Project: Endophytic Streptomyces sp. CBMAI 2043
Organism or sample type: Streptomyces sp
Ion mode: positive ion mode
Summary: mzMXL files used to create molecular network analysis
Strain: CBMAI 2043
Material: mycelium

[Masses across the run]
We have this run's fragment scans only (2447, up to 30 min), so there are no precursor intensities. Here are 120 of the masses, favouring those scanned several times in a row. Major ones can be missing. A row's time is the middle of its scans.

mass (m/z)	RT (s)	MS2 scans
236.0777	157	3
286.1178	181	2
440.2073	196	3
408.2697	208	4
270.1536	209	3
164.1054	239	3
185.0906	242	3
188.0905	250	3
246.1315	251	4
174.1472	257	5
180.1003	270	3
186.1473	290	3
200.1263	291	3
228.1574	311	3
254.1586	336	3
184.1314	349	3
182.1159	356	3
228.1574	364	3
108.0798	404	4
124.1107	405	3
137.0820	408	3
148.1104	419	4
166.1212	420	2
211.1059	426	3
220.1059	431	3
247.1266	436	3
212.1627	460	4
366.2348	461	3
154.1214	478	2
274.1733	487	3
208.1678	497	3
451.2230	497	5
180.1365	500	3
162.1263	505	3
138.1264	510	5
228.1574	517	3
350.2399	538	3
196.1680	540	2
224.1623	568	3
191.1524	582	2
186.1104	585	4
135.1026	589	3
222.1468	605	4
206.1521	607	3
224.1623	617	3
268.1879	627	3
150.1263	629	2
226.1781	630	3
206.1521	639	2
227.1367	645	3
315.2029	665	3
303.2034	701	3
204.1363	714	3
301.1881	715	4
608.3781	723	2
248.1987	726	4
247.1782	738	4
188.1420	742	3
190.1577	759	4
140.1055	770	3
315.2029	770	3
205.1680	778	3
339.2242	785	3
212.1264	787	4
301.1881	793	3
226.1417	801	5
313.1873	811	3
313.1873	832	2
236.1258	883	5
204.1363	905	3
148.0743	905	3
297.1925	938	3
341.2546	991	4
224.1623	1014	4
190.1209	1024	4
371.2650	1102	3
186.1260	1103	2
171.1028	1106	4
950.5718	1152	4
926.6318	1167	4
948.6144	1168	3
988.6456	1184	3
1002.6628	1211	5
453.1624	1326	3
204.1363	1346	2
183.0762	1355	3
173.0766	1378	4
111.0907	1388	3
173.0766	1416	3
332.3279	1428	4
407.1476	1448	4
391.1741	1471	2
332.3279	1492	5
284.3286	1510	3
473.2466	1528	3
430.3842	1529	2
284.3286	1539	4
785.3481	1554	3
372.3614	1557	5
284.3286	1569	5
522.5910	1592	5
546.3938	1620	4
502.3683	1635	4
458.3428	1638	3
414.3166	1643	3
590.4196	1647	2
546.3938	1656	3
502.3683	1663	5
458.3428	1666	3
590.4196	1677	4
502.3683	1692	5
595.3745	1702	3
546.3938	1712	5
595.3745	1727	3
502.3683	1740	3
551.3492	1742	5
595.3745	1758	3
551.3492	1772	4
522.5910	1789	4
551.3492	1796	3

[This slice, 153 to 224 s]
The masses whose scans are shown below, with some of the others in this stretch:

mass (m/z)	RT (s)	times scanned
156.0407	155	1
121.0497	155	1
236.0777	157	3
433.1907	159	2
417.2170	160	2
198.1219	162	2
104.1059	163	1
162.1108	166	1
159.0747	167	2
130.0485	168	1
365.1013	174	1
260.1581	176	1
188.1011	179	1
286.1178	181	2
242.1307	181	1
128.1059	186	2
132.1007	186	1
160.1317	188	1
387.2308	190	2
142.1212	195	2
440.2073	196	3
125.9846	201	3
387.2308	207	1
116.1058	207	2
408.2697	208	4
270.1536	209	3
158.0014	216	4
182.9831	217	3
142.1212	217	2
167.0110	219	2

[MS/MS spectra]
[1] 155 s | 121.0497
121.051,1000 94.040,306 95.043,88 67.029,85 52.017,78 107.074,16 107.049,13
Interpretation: Composition C5H5N4+; not identified further. Estimated probability 1.00.
Peak formulas, by exact mass:
52.017 C3H2N+ (C2H3N3 lost)
67.029 C3H3N2+ (C2H2N2 lost)
94.040 C4H4N3+ (HCN lost)
121.051 precursor

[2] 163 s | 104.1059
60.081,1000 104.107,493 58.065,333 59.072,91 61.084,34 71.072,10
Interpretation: [M]+ of C5H14NO: Choline, C[N+](C)(C)CCO. Estimated probability 0.93.
Structure candidates for C5H14NO [M]+, most likely first:
Choline, C[N+](C)(C)CCO (93%)
not listed (7%)
Peak formulas, by exact mass:
58.065 C3H8N+ dimethyliminium
60.081 C3H10N+ protonated trimethylamine
104.107 precursor

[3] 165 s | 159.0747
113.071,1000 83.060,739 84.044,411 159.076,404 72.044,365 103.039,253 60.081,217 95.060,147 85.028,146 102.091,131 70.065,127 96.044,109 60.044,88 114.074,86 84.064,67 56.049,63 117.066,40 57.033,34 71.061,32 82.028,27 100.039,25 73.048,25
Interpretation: Formula C6H10N2O3, ion [M+H]+. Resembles 5-hydroxyectoine (CC1=NC(C(=O)O)C(O)CN1) but not peak for peak; possibly an isomer.
Peak formulas, by exact mass:
56.049 C3H6N+
60.044 C2H6NO+ (C4H5NO2 lost)
72.044 C3H6NO+ (C3H5NO2 lost)
83.060 C4H7N2+ (C2H4O3 lost)
84.044 C4H6NO+ (C2H5NO2 lost)
95.060 C5H7N2+ (CH2O2 + H2O lost)
96.044 C5H6NO+ (CH5NO2 lost)
100.039 C4H6NO2+ (C2H5NO lost)
113.071 C5H9N2O+ (CH2O2 lost)
117.066 C4H9N2O2+ (C2H2O lost)
159.076 precursor

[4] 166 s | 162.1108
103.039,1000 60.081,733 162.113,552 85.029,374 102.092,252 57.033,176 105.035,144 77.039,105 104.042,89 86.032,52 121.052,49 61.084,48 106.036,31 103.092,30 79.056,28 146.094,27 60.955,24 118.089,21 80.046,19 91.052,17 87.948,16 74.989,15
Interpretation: Composition C7H16NO3+; not identified further. Estimated probability 1.00.
Peak formulas, by exact mass:
57.033 C3H5O+
60.081 C3H10N+
77.039 C6H5+
85.029 C4H5O2+
102.092 C5H12NO+ (C2H4O2 lost)
103.039 C4H7O3+ (C3H9N lost)
162.113 precursor

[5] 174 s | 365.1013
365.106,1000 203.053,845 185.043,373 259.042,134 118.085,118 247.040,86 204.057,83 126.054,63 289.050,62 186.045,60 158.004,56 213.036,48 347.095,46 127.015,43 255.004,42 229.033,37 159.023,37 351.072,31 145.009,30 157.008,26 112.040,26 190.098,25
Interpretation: Composition C12H22NaO11+; not identified further. Estimated probability 0.99.
Peak formulas, by exact mass:
203.053 C6H12NaO6+
229.033 C7H10NaO7+
259.042 C8H12NaO8+
347.095 C12H20NaO10+ (H2O lost)
365.106 precursor

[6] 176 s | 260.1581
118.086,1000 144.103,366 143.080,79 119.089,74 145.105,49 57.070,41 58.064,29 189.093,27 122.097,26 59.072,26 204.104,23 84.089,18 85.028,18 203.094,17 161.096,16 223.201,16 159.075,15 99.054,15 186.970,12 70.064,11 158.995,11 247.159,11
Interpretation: Likely formula C11H21N3O4 ([M+H]+, ion C11H22N3O4+). Estimated probability 0.75. Class: Carboxylic acids and derivatives.
Peak formulas, by exact mass:
57.070 C4H9+
118.086 C5H12NO2+
144.103 C7H14NO2+

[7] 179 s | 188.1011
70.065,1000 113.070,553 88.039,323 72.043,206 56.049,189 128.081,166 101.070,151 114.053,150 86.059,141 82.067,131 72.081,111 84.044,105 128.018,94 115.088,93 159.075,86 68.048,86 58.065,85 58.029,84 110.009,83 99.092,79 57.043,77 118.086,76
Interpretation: Likely formula C7H13N3O3 ([M+H]+, ion C7H14N3O3+). Estimated probability 0.93.
Peak formulas, by exact mass:
56.049 C3H6N+
58.029 C2H4NO+
58.065 C3H8N+
70.065 C4H8N+
72.043 C3H6NO+
72.081 C4H10N+
84.044 C4H6NO+
86.059 C4H8NO+
88.039 C3H6NO2+
99.092 C5H11N2+ (C2H3NO3 lost)
113.070 C5H9N2O+ (C2H5NO2 lost)
118.086 C5H12NO2+ (C2H2N2O lost)
128.081 C5H10N3O+ (C2H4O2 lost)

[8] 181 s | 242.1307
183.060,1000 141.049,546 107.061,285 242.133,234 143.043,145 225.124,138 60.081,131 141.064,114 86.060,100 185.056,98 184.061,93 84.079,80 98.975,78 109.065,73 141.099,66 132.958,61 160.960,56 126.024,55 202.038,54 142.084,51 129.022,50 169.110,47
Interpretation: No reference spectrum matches. Ranked ion formulas (unconfirmed): C11H20N3OS+ 0.09. Precursor loses C3H9N to 183.060. By mass alone: 109.065 C7H9O+, 107.061 C6H7N2+, 86.060 C4H8NO+, 60.081 C3H10N+.

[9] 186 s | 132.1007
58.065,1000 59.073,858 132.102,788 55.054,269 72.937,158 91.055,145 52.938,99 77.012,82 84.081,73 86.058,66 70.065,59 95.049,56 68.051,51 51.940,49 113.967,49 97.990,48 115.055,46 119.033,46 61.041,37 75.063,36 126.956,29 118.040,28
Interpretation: Likely formula C6H13NO2 ([M+H]+, ion C6H14NO2+). Estimated probability 0.85.
Peak formulas, by exact mass:
55.054 C4H7+ (C2H7NO2 lost)
58.065 C3H8N+ (C3H6O2 lost)
70.065 C4H8N+ (C2H6O2 lost)
84.081 C5H10N+ (CH4O2 lost)
132.102 precursor

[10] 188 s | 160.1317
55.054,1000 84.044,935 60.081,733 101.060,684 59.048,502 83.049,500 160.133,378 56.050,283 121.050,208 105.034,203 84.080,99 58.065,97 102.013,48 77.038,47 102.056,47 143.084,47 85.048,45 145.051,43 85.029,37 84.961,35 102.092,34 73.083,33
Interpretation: Composition C8H18NO2+; not identified further. Estimated probability 0.99.
Peak formulas, by exact mass:
55.054 C4H7+
56.050 C3H6N+
58.065 C3H8N+
59.048 C3H7O+
60.081 C3H10N+
77.038 C6H5+
83.049 C5H7O+
84.044 C4H6NO+
84.080 C5H10N+ (C3H8O2 lost)
101.060 C5H9O2+ (C3H9N lost)
102.056 C4H8NO2+ (C4H10 lost)
160.133 precursor

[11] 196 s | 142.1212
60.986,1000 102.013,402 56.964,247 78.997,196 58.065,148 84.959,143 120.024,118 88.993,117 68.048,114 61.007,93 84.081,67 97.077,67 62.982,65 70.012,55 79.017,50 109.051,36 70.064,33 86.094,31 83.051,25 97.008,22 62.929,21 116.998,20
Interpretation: Ion formula probably C8H16NO+. Some main peaks are unassigned, so the spectrum may be mixed.

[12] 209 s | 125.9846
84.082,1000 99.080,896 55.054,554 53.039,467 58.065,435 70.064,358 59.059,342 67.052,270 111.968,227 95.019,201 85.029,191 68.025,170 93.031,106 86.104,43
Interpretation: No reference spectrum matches. No formula scored well.

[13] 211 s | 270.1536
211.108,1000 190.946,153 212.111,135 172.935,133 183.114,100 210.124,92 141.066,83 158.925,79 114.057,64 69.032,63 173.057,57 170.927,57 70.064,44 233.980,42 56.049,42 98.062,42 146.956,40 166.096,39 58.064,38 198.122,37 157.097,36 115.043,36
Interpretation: Ion formula probably C11H20N5O3+. Estimated probability 0.63.
Peak formulas, by exact mass:
56.049 C3H6N+
70.064 C4H8N+
141.066 C6H9N2O2+
183.114 C9H15N2O2+ (C2H5N3O lost)
210.124 C10H16N3O2+ (CH4N2O lost)
211.108 C10H15N2O3+ (CH5N3 lost)

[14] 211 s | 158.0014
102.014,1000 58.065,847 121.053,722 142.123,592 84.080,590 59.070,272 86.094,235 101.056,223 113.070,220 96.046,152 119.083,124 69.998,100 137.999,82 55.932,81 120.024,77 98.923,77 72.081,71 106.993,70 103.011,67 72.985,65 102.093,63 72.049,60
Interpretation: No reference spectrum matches. No formula scored well.

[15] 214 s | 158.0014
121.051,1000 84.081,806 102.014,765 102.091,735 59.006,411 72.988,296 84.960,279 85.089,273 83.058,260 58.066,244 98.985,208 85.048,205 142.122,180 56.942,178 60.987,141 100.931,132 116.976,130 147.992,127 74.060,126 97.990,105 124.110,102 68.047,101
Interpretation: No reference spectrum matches. No formula scored well.

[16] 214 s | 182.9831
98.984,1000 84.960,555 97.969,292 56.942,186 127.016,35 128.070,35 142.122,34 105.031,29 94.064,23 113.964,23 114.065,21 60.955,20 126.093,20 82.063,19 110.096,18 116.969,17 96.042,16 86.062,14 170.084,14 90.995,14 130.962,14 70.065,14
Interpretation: Likely inorganic or metal-containing ion. Estimated probability 0.80.

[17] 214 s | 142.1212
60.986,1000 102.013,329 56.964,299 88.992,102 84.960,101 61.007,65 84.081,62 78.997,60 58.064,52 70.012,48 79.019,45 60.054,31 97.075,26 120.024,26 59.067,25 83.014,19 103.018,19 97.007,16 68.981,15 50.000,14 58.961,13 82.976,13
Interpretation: Ion formula probably C8H16NO+. Some main peaks are unassigned, so the spectrum may be mixed.

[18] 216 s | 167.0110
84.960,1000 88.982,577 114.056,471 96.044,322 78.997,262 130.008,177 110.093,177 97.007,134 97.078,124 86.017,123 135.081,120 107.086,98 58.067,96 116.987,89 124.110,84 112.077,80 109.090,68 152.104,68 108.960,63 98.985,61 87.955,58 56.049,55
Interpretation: Likely inorganic or metal-containing ion. A better scan would help confirm this. Estimated probability 0.78.

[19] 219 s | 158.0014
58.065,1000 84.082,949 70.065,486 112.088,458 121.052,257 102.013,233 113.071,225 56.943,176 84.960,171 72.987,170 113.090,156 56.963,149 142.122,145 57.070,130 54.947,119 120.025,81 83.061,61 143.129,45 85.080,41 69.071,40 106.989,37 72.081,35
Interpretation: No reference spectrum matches. No formula scored well.

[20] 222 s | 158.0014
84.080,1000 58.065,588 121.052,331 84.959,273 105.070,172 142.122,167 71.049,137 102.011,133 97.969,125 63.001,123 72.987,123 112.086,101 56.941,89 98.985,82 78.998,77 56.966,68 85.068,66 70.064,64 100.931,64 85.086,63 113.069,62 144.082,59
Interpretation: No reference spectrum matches. No formula scored well.

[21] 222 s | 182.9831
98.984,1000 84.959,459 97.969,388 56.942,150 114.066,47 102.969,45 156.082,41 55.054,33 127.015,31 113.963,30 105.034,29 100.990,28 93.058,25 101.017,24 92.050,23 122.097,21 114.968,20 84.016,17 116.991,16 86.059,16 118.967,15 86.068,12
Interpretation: Likely inorganic or metal-containing ion. Estimated probability 0.80.

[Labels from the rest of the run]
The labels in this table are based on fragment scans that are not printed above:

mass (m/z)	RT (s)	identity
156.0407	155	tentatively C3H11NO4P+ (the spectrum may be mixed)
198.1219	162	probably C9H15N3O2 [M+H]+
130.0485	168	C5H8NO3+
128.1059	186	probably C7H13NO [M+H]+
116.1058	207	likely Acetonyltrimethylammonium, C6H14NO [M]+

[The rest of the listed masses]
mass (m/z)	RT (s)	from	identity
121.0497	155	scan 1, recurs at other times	C5H5N4+ (perhaps background, or a peak's tail)
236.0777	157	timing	probably [M+K]+ of the molecule that gives 198.1219 (C9H15N3O2)
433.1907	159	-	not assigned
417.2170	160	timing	probably [2M+Na]+ of the molecule that gives 198.1219 (C9H15N3O2)
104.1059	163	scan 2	Choline, C5H14NO [M]+
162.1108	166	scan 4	C7H16NO3+
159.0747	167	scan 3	tentatively 5-hydroxyectoine or an isomer, C6H10N2O3 [M+H]+
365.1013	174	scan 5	C12H22NaO11+
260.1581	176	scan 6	probably C11H21N3O4 [M+H]+
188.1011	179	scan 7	probably C7H13N3O3 [M+H]+
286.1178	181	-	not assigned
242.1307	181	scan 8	not assigned
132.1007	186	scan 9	probably C6H13NO2 [M+H]+
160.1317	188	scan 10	C8H18NO2+
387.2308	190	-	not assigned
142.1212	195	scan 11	tentatively C8H16NO+ (the spectrum may be mixed)
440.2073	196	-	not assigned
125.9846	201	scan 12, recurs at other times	not assigned (perhaps background, or a peak's tail)
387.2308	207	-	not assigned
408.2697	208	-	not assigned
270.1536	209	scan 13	tentatively C11H20N5O3+
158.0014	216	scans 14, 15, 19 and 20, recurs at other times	not assigned (perhaps background, or a peak's tail)
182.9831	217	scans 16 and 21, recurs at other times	probably an inorganic or metal-containing ion (perhaps background, or a peak's tail)
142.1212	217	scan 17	tentatively C8H16NO+ (the spectrum may be mixed)
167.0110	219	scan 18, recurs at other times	probably an inorganic or metal-containing ion (perhaps background, or a peak's tail)

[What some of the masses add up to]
- At 162 s, 3 masses probably come from one molecule, C9H15N3O2: 198.1219 [M+H]+, 236.0777 [M+K]+ and 417.2170 [2M+Na]+.